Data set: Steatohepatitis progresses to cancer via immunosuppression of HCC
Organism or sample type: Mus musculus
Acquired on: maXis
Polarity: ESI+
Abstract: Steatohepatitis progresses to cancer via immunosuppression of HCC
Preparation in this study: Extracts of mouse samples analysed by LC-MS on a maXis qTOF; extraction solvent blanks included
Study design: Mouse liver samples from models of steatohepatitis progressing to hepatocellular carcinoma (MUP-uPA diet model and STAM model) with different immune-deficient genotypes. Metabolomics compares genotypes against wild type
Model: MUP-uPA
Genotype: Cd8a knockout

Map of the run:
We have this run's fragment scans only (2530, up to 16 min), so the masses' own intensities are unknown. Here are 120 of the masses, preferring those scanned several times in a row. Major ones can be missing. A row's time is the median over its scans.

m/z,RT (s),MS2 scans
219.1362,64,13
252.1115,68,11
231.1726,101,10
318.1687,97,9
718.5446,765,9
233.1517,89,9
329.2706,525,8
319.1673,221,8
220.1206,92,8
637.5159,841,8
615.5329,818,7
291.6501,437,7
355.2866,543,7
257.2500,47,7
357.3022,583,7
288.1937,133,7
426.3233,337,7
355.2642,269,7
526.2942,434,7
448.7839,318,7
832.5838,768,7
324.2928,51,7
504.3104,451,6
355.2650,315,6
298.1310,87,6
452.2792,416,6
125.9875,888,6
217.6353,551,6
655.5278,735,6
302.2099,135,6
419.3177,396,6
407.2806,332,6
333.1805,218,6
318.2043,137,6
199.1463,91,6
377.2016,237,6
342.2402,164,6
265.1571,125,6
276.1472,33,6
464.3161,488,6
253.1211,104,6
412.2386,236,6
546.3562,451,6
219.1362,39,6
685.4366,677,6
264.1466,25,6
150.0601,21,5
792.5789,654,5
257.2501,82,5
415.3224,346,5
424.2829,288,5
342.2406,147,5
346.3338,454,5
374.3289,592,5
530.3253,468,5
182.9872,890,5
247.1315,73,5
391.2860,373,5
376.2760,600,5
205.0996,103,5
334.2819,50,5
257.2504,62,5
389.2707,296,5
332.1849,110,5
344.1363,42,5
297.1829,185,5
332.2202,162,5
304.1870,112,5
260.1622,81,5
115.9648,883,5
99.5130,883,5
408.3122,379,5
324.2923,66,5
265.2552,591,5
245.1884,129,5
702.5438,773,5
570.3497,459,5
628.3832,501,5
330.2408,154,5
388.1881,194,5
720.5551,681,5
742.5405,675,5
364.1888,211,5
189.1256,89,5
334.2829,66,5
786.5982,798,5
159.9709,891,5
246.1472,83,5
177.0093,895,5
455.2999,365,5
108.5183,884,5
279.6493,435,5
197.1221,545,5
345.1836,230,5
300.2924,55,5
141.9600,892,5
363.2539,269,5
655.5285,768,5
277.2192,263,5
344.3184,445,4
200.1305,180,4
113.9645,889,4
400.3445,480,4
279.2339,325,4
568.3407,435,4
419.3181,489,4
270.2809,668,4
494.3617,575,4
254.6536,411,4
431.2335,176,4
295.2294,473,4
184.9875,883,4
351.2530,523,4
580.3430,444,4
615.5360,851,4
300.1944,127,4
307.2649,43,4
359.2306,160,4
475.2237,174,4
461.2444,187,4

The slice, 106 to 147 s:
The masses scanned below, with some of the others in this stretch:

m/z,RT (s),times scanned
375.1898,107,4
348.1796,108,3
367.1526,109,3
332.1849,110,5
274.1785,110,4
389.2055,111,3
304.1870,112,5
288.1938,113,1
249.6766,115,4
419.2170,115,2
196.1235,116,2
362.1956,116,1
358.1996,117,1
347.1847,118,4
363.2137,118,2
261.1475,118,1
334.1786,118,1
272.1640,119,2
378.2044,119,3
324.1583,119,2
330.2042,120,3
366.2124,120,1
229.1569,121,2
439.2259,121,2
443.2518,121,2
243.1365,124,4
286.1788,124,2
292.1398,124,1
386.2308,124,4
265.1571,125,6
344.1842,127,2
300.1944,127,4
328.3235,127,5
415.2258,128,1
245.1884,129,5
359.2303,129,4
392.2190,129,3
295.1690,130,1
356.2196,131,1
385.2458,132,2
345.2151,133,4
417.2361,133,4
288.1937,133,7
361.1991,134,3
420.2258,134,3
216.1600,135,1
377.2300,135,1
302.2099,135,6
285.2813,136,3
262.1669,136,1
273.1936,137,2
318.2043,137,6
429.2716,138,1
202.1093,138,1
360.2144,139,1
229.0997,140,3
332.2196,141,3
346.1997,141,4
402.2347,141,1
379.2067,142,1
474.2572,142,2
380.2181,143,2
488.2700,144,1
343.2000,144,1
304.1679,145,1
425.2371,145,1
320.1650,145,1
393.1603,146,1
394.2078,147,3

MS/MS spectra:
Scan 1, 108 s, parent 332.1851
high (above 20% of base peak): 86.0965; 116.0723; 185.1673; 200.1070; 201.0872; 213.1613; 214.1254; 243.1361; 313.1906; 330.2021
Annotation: Ion C14H26N3O6+, likely [M+H]+ of C14H25N3O6; structure open. This scan alone may not settle the call. Estimated probability 0.91.
Peak assignments: 243.1361 C11H19N2O4+ (loss of C3H7NO2) | 213.1613 C11H21N2O2+ | 201.0872 C8H13N2O4+ | 200.1070 C13H14NO+ | 185.1673 C10H21N2O+ | 116.0723 C5H10NO2+ | 86.0965 C5H12N+

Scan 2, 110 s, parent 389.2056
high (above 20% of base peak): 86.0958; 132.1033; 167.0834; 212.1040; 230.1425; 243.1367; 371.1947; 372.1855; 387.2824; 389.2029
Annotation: Ion C16H29N4O7+, likely [M+H]+ of C16H28N4O7; structure open. This scan alone may not settle the call. Estimated probability 0.91.
Peak assignments: 389.2029 C16H29N4O7+ precursor | 371.1947 C16H27N4O6+ (loss of H2O) | 243.1367 C11H19N2O4+ | 212.1040 C9H14N3O3+ | 167.0834 C8H11N2O2+ | 132.1033 C6H14NO2+ | 86.0958 C5H12N+

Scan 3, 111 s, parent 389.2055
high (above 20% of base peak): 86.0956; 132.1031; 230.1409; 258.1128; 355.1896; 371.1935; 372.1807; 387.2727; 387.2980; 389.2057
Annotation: Ion C16H29N4O7+, likely [M+H]+ of C16H28N4O7; structure open. This scan alone may not settle the call. Estimated probability 0.91.
Peak assignments: 389.2057 C16H29N4O7+ precursor | 372.1807 C16H26N3O7+ (loss of NH3) | 371.1935 C16H27N4O6+ (loss of H2O) | 230.1409 C11H20NO4+ | 132.1031 C6H14NO2+ | 86.0956 C5H12N+

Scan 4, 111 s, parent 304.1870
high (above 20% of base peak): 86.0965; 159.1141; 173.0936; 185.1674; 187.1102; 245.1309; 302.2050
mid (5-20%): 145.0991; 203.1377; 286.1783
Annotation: Losses from the precursor: H2O to 286.1783. Fragments with one fitting formula: 86.0965 C5H12N+. No confident formula. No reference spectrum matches.

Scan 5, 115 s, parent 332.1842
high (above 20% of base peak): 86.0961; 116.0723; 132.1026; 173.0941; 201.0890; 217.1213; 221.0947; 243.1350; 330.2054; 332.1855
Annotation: Ion C14H26N3O6+, likely [M+H]+ of C14H25N3O6; structure open. Estimated probability 0.95.
Peak assignments: 332.1855 C14H26N3O6+ precursor | 243.1350 C11H19N2O4+ (loss of C3H7NO2) | 221.0947 C11H13N2O3+ | 217.1213 C9H17N2O4+ | 201.0890 C8H13N2O4+ | 173.0941 C7H13N2O3+ | 132.1026 C6H14NO2+ | 116.0723 C5H10NO2+ | 86.0961 C5H12N+
Chance of each structure for C14H25N3O6 [M+H]+: 0.07 Glu-Ala-Leu, CC(C)CC(NC(=O)C(C)NC(=O)C(N)CCC(=O)O)C(=O)O | 0.04 Glu-Ala-Ile, CCC(C)C(NC(=O)C(C)NC(=O)C(N)CCC(=O)O)C(=O)O | 0.89 not listed

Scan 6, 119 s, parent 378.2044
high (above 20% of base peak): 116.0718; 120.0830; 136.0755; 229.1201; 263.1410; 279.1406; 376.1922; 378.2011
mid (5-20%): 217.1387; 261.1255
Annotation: Ion C19H28N3O5+, likely [M+H]+ of C19H27N3O5; structure open. Estimated probability 0.93. Class: Carboxylic acids and derivatives.
Peak assignments: 378.2011 C19H28N3O5+ precursor | 263.1410 C14H19N2O3+ | 261.1255 C14H17N2O3+ | 229.1201 C10H17N2O4+ | 136.0755 C8H10NO+ | 120.0830 C8H10N+ | 116.0718 C5H10NO2+
Chance of each structure for C19H27N3O5 [M+H]+: 0.13 Val-Tyr-Pro, CC(C)C(N)C(=O)NC(Cc1ccc(O)cc1)C(=O)N1CCCC1C(=O)O | 0.04 Tyr-Val-Pro, CC(C)C(NC(=O)C(N)Cc1ccc(O)cc1)C(=O)N1CCCC1C(=O)O | 0.83 not listed

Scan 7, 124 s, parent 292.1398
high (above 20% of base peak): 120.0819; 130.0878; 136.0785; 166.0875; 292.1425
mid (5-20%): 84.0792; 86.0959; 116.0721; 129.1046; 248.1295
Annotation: Losses from the precursor: C6H10O5 to 130.0878. Fragments with one fitting formula: 129.1046 C6H13N2O+, 116.0721 C5H10NO2+, 86.0959 C5H12N+. No confident formula. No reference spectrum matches.

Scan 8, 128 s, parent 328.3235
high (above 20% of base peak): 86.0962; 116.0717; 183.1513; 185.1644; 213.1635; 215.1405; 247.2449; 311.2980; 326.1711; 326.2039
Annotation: Ion formula probably C20H42NO2+.

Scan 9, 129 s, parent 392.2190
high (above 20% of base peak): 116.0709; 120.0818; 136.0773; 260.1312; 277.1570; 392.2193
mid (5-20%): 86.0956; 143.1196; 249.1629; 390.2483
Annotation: Ion C20H30N3O5+, likely [M+H]+ of C20H29N3O5; structure open. This scan alone may not settle the call. Estimated probability 0.71.
Peak assignments: 392.2193 C20H30N3O5+ precursor | 277.1570 C15H21N2O3+ | 260.1312 C15H18NO3+ | 143.1196 C7H15N2O+ | 136.0773 C8H10NO+ | 120.0818 C8H10N+ | 116.0709 C5H10NO2+ | 86.0956 C5H12N+
Chance of each structure for C20H29N3O5 [M+H]+: 0.11 Leu-Tyr-Pro, CC(C)CC(N)C(=O)NC(Cc1ccc(O)cc1)C(=O)N1CCCC1C(=O)O | 0.10 Tyr-Leu-Pro, CC(C)CC(NC(=O)C(N)Cc1ccc(O)cc1)C(=O)N1CCCC1C(=O)O | 0.09 Tyr-Ile-Pro, CCC(C)C(NC(=O)C(N)Cc1ccc(O)cc1)C(=O)N1CCCC1C(=O)O | 0.07 Ile-Tyr-Pro, CCC(C)C(N)C(=O)NC(Cc1ccc(O)cc1)C(=O)N1CCCC1C(=O)O | 0.63 not listed

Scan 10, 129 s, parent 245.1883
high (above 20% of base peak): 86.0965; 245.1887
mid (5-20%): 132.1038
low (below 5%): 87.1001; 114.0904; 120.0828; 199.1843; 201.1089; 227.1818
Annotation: [M+H]+, C12H24N2O3, CC(C)CC(N)C(=O)NC(CC(C)C)C(=O)O, Leucylleucine [level 2] Alternative with the same formula: H-Leu-Ile-OH (CCC(C)C(NC(=O)C(N)CC(C)C)C(=O)O). Compound class: Carboxylic acids and derivatives.
Peak assignments: 245.1887 C12H25N2O3+ precursor | 132.1038 C6H14NO2+ | 120.0828 C8H10N+ | 114.0904 C6H12NO+ | 86.0965 C5H12N+

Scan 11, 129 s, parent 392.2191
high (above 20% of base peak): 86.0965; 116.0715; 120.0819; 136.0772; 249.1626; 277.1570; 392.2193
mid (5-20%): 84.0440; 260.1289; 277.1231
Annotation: Ion C20H30N3O5+, likely [M+H]+ of C20H29N3O5; structure open. This scan alone may not settle the call. Estimated probability 0.72.
Peak assignments: 392.2193 C20H30N3O5+ precursor | 277.1570 C15H21N2O3+ | 277.1231 C19H17O2+ | 260.1289 C15H18NO3+ | 136.0772 C8H10NO+ | 120.0819 C8H10N+ | 116.0715 C5H10NO2+ | 86.0965 C5H12N+ | 84.0440 C4H6NO+
Chance of each structure for C20H29N3O5 [M+H]+: 0.12 Leu-Tyr-Pro, CC(C)CC(N)C(=O)NC(Cc1ccc(O)cc1)C(=O)N1CCCC1C(=O)O | 0.11 Tyr-Leu-Pro, CC(C)CC(NC(=O)C(N)Cc1ccc(O)cc1)C(=O)N1CCCC1C(=O)O | 0.10 Tyr-Ile-Pro, CCC(C)C(NC(=O)C(N)Cc1ccc(O)cc1)C(=O)N1CCCC1C(=O)O | 0.08 Ile-Tyr-Pro, CCC(C)C(N)C(=O)NC(Cc1ccc(O)cc1)C(=O)N1CCCC1C(=O)O | 0.59 not listed

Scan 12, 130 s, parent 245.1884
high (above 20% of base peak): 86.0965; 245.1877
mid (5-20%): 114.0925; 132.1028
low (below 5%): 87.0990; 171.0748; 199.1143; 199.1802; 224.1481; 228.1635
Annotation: Tentatively Leucylleucine, CC(C)CC(N)C(=O)NC(CC(C)C)C(=O)O or a related isomer (C12H24N2O3, [M+H]+). Estimated probability 0.53. Class: Carboxylic acids and derivatives.
Peak assignments: 245.1877 C12H25N2O3+ precursor | 199.1802 C11H23N2O+ (loss of CH2O2) | 132.1028 C6H14NO2+ | 114.0925 C6H12NO+ | 86.0965 C5H12N+

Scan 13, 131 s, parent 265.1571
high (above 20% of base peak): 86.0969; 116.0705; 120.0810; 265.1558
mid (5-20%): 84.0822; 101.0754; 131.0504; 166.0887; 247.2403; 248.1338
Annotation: Ion C14H21N2O3+, likely [M+H]+ of C14H20N2O3; structure open. Estimated probability 0.77. Class: Carboxylic acids and derivatives. This scan alone may not settle the call.
Peak assignments: 265.1558 C14H21N2O3+ precursor | 166.0887 C9H12NO2+ (loss of C5H9NO) | 131.0504 C9H7O+ | 120.0810 C8H10N+ | 116.0705 C5H10NO2+ | 86.0969 C5H12N+ | 84.0822 C5H10N+

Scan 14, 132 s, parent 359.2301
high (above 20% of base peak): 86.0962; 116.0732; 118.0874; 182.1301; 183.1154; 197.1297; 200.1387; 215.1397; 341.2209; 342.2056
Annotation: Ion C16H31N4O5+, likely [M+H]+ of C16H30N4O5; structure open. Estimated probability 0.90.
Peak assignments: 342.2056 C16H28N3O5+ (loss of NH3) | 341.2209 C16H29N4O4+ (loss of H2O) | 215.1397 C10H19N2O3+ | 200.1387 C9H18N3O2+ | 197.1297 C10H17N2O2+ | 183.1154 C9H15N2O2+ | 182.1301 C9H16N3O+ | 118.0874 C5H12NO2+ | 86.0962 C5H12N+

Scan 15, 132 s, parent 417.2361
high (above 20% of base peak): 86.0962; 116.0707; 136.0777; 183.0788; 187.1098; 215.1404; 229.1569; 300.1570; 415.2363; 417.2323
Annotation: Ion C18H33N4O7+, likely [M+H]+ of C18H32N4O7; structure open. This scan alone may not settle the call. Estimated probability 0.74.
Peak assignments: 417.2323 C18H33N4O7+ precursor | 300.1570 C13H22N3O5+ | 229.1569 C11H21N2O3+ | 215.1404 C10H19N2O3+ | 187.1098 C8H15N2O3+ | 183.0788 C8H11N2O3+ | 136.0777 C8H10NO+ | 116.0707 C5H10NO2+ | 86.0962 C5H12N+

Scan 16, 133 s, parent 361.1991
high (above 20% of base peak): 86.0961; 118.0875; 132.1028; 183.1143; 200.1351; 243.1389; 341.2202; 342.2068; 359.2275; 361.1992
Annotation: Ion formula probably C16H29N2O7+. This scan alone may not settle the call. Estimated probability 0.73.
Peak assignments: 361.1992 C16H29N2O7+ precursor | 183.1143 C9H15N2O2+ | 132.1028 C6H14NO2+ | 118.0875 C5H12NO2+ | 86.0961 C5H12N+

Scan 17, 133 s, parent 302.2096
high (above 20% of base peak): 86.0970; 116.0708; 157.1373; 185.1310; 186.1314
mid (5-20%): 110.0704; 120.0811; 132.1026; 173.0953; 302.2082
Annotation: Ion C14H28N3O4+, likely [M+H]+ of C14H27N3O4; structure open. Estimated probability 0.88.
Peak assignments: 302.2082 C14H28N3O4+ precursor | 185.1310 C9H17N2O2+ | 173.0953 C12H13O+ | 132.1026 C6H14NO2+ | 120.0811 C8H10N+ | 116.0708 C5H10NO2+ | 110.0704 C5H8N3+ | 86.0970 C5H12N+
Chance of each structure for C14H27N3O4 [M+H]+: 0.06 Ala-Ile-Val, CCC(C)C(NC(=O)C(C)N)C(=O)NC(C(=O)O)C(C)C | 0.04 Ala-Leu-Val, CC(C)CC(NC(=O)C(C)N)C(=O)NC(C(=O)O)C(C)C | 0.90 not listed

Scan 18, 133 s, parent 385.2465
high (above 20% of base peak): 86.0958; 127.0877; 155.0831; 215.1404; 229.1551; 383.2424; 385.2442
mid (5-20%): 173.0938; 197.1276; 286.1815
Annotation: Ion formula probably C18H33N4O5+. This scan alone may not settle the call. Estimated probability 0.70.
Peak assignments: 385.2442 C18H33N4O5+ precursor | 229.1551 C11H21N2O3+ | 215.1404 C10H19N2O3+ | 173.0938 C7H13N2O3+ | 155.0831 C7H11N2O2+ | 127.0877 C6H11N2O+ | 86.0958 C5H12N+

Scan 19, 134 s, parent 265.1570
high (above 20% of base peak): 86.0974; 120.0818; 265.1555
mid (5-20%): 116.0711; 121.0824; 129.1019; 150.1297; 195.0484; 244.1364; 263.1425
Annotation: Ion C14H21N2O3+, likely [M+H]+ of C14H20N2O3; structure open. Estimated probability 0.76. Class: Carboxylic acids and derivatives. This scan alone may not settle the call.
Peak assignments: 265.1555 C14H21N2O3+ precursor | 150.1297 C10H16N+ | 129.1019 C6H13N2O+ | 120.0818 C8H10N+ | 116.0711 C5H10NO2+ | 86.0974 C5H12N+

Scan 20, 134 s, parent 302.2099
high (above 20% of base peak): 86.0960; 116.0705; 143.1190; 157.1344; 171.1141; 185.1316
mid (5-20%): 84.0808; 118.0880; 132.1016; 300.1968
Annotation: Ion C14H28N3O4+, likely [M+H]+ of C14H27N3O4; structure open. Estimated probability 0.90.
Peak assignments: 185.1316 C9H17N2O2+ | 171.1141 C8H15N2O2+ | 157.1344 C8H17N2O+ | 143.1190 C7H15N2O+ | 132.1016 C6H14NO2+ | 118.0880 C5H12NO2+ | 116.0705 C5H10NO2+ | 86.0960 C5H12N+ | 84.0808 C5H10N+
Chance of each structure for C14H27N3O4 [M+H]+: 0.06 Ala-Ile-Val, CCC(C)C(NC(=O)C(C)N)C(=O)NC(C(=O)O)C(C)C | 0.04 Ala-Leu-Val, CC(C)CC(NC(=O)C(C)N)C(=O)NC(C(=O)O)C(C)C | 0.90 not listed

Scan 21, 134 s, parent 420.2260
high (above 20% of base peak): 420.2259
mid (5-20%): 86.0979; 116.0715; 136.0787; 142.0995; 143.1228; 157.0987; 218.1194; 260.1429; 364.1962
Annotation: Ion C20H30N5O5+, likely [M+H]+ of C20H29N5O5; structure open. This scan alone may not settle the call. Estimated probability 0.81.
Peak assignments: 420.2259 C20H30N5O5+ precursor | 364.1962 C17H26N5O4+ (loss of C3H4O) | 218.1194 C13H16NO2+ | 157.0987 C7H13N2O2+ | 116.0715 C5H10NO2+ | 86.0979 C5H12N+
Chance of each structure for C20H29N5O5 [M+H]+: 0.19 NC(N)=NCCCCC(=O)NC(Cc1ccc(O)cc1)C(=O)N1CCCC1C(=O)O (in silico) | 0.81 not listed

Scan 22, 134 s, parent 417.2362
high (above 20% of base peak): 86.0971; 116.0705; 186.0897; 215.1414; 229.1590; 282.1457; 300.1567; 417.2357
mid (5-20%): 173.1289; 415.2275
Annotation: Ion formula probably C18H33N4O7+. This scan alone may not settle the call. Estimated probability 0.73.
Peak assignments: 417.2357 C18H33N4O7+ precursor | 300.1567 C13H22N3O5+ | 282.1457 C13H20N3O4+ | 229.1590 C16H21O+ | 215.1414 C10H19N2O3+ | 173.1289 C8H17N2O2+ | 116.0705 C5H10NO2+ | 86.0971 C5H12N+

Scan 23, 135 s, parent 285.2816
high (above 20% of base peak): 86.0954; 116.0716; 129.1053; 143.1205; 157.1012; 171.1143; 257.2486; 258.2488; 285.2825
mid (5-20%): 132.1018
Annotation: Losses from the precursor: C2H4 to 257.2486. No confident formula. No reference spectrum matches.

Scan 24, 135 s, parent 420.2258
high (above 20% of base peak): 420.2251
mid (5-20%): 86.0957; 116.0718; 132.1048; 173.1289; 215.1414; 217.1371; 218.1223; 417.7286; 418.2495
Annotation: Ion C20H30N5O5+, likely [M+H]+ of C20H29N5O5; structure open. Estimated probability 0.81. Class: Carboxylic acids and derivatives. This scan alone may not settle the call.
Peak assignments: 420.2251 C20H30N5O5+ precursor | 217.1371 C13H17N2O+ | 215.1414 C10H19N2O3+ | 173.1289 C8H17N2O2+ | 116.0718 C5H10NO2+ | 86.0957 C5H12N+
Chance of each structure for C20H29N5O5 [M+H]+: 0.19 NC(N)=NCCCCC(=O)NC(Cc1ccc(O)cc1)C(=O)N1CCCC1C(=O)O (in silico) | 0.81 not listed

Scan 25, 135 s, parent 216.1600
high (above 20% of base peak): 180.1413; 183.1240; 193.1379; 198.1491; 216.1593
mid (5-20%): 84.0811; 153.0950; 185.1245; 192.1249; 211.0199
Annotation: Ion formula C11H22NO3+; adduct and structure open.

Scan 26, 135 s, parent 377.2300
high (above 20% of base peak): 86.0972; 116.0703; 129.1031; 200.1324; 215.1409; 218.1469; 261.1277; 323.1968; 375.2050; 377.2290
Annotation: Ion C17H33N2O7+, likely [M+H]+ of C17H32N2O7; structure open. This scan alone may not settle the call. Estimated probability 0.71.
Peak assignments: 377.2290 C17H33N2O7+ precursor | 323.1968 C17H27N2O4+ (loss of 3 H2O) | 261.1277 C14H17N2O3+ | 215.1409 C10H19N2O3+ | 129.1031 C6H13N2O+ | 116.0703 C5H10NO2+ | 86.0972 C5H12N+

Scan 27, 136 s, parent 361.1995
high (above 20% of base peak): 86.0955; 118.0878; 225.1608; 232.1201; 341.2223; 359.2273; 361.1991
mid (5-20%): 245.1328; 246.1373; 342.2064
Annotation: Ion formula probably C16H29N2O7+. This scan alone may not settle the call. Estimated probability 0.70.
Peak assignments: 361.1991 C16H29N2O7+ precursor | 232.1201 C10H18NO5+ | 225.1608 C12H21N2O2+ | 118.0878 C5H12NO2+ | 86.0955 C5H12N+

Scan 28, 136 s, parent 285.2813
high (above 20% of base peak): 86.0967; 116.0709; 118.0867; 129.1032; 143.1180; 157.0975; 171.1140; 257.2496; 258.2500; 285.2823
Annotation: Losses from the precursor: C2H4 to 257.2496. No confident formula. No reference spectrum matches.

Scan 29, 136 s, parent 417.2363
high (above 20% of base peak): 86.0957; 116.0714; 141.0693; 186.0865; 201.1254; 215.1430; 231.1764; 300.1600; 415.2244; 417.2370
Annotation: Ion formula probably C18H33N4O7+. This scan alone may not settle the call. Estimated probability 0.63.
Peak assignments: 417.2370 C18H33N4O7+ precursor | 231.1764 C16H23O+ | 215.1430 C15H19O+ | 201.1254 C9H17N2O3+ | 186.0865 C7H12N3O3+ | 141.0693 C11H9+ | 116.0714 C5H10NO2+ | 86.0957 C5H12N+

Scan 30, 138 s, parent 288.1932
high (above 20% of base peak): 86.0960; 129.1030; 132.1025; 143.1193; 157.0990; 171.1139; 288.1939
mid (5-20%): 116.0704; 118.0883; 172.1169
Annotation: Ion C13H26N3O4+, likely [M+H]+ of C13H25N3O4; structure open. Estimated probability 0.97.
Peak assignments: 288.1939 C13H26N3O4+ precursor | 171.1139 C8H15N2O2+ | 157.0990 C7H13N2O2+ | 143.1193 C7H15N2O+ | 132.1025 C6H14NO2+ | 129.1030 C6H13N2O+ | 118.0883 C5H12NO2+ | 116.0704 C5H10NO2+ | 86.0960 C5H12N+
Chance of each structure for C13H25N3O4 [M+H]+: 0.16 Gly-Val-Leu, CC(C)CC(NC(=O)C(NC(=O)CN)C(C)C)C(=O)O | 0.11 Gly-Leu-Val, CC(C)CC(NC(=O)CN)C(=O)NC(C(=O)O)C(C)C | 0.09 Gly-Val-Ile, CCC(C)C(NC(=O)C(NC(=O)CN)C(C)C)C(=O)O | 0.07 Gly-Ile-Val, CCC(C)C(NC(=O)CN)C(=O)NC(C(=O)O)C(C)C | 0.57 not listed

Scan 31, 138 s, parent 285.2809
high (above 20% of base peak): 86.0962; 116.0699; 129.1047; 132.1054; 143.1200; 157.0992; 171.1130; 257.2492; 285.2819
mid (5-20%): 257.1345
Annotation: Losses from the precursor: C2H4 to 257.2492. No confident formula. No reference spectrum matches.

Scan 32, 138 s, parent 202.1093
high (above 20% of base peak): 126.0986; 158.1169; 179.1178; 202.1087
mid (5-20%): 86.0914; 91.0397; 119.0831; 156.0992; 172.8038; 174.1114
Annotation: Ion formula probably C9H16NO4+. This scan alone may not settle the call.

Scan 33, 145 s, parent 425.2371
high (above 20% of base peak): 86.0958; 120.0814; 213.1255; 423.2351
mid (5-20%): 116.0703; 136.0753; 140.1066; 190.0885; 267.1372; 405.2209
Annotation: Ion formula probably C20H33N4O6+. This scan alone may not settle the call. Estimated probability 0.76.
Peak assignments: 213.1255 C10H17N2O3+ | 190.0885 C11H12NO2+ | 136.0753 C8H10NO+ | 120.0814 C8H10N+ | 116.0703 C5H10NO2+ | 86.0958 C5H12N+

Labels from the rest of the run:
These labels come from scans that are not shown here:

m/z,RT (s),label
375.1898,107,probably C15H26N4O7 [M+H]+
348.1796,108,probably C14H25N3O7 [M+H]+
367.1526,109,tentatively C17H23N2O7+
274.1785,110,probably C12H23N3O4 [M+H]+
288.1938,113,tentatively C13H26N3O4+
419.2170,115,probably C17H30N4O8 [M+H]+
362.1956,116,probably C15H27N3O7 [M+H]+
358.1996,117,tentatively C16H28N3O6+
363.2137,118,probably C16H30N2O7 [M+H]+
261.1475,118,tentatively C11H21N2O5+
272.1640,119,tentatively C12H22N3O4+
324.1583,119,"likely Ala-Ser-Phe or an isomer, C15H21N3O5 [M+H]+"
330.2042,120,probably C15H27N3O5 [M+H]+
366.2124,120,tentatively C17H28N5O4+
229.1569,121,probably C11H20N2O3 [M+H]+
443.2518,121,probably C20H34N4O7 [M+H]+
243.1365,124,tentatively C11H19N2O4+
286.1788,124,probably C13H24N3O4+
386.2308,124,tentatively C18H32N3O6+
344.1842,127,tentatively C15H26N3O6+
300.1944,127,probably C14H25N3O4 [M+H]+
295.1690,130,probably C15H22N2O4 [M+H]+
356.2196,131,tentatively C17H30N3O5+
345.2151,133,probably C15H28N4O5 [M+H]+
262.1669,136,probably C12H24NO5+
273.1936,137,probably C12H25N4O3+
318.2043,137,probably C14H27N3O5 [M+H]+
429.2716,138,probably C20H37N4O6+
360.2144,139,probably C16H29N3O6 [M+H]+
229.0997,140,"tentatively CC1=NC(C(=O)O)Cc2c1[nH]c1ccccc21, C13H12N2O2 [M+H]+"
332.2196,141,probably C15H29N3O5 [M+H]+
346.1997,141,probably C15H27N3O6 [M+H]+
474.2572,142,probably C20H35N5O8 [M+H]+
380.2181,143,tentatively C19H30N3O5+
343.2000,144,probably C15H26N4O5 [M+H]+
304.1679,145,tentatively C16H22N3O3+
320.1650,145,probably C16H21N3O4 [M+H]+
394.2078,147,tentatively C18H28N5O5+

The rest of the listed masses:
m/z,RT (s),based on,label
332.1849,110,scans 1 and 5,probably C14H25N3O6 [M+H]+
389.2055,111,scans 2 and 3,probably C16H28N4O7 [M+H]+
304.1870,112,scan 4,unknown
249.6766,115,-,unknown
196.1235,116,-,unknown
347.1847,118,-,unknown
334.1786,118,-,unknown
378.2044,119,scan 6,probably C19H27N3O5 [M+H]+
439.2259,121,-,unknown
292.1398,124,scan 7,unknown
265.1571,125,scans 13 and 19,probably C14H20N2O3 [M+H]+
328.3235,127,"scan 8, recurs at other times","tentatively C20H42NO2+ (perhaps background, or a peak's tail)"
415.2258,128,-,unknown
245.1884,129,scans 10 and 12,"putatively Leucylleucine or an isomer, C12H24N2O3 [M+H]+"
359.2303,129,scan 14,probably C16H30N4O5 [M+H]+
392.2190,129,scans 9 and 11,probably C20H29N3O5 [M+H]+
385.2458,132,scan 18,tentatively C18H33N4O5+
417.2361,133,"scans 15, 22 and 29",probably C18H32N4O7 [M+H]+
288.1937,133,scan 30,probably C13H25N3O4 [M+H]+
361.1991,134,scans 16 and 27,tentatively C16H29N2O7+
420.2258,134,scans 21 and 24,probably C20H29N5O5 [M+H]+
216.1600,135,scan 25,probably C11H22NO3+
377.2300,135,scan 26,probably C17H32N2O7 [M+H]+
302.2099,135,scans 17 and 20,probably C14H27N3O4 [M+H]+
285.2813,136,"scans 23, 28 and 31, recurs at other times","unknown (perhaps background, or a peak's tail)"
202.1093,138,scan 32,tentatively C9H16NO4+
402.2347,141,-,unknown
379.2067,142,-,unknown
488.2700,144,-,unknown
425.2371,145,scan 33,tentatively C20H33N4O6+
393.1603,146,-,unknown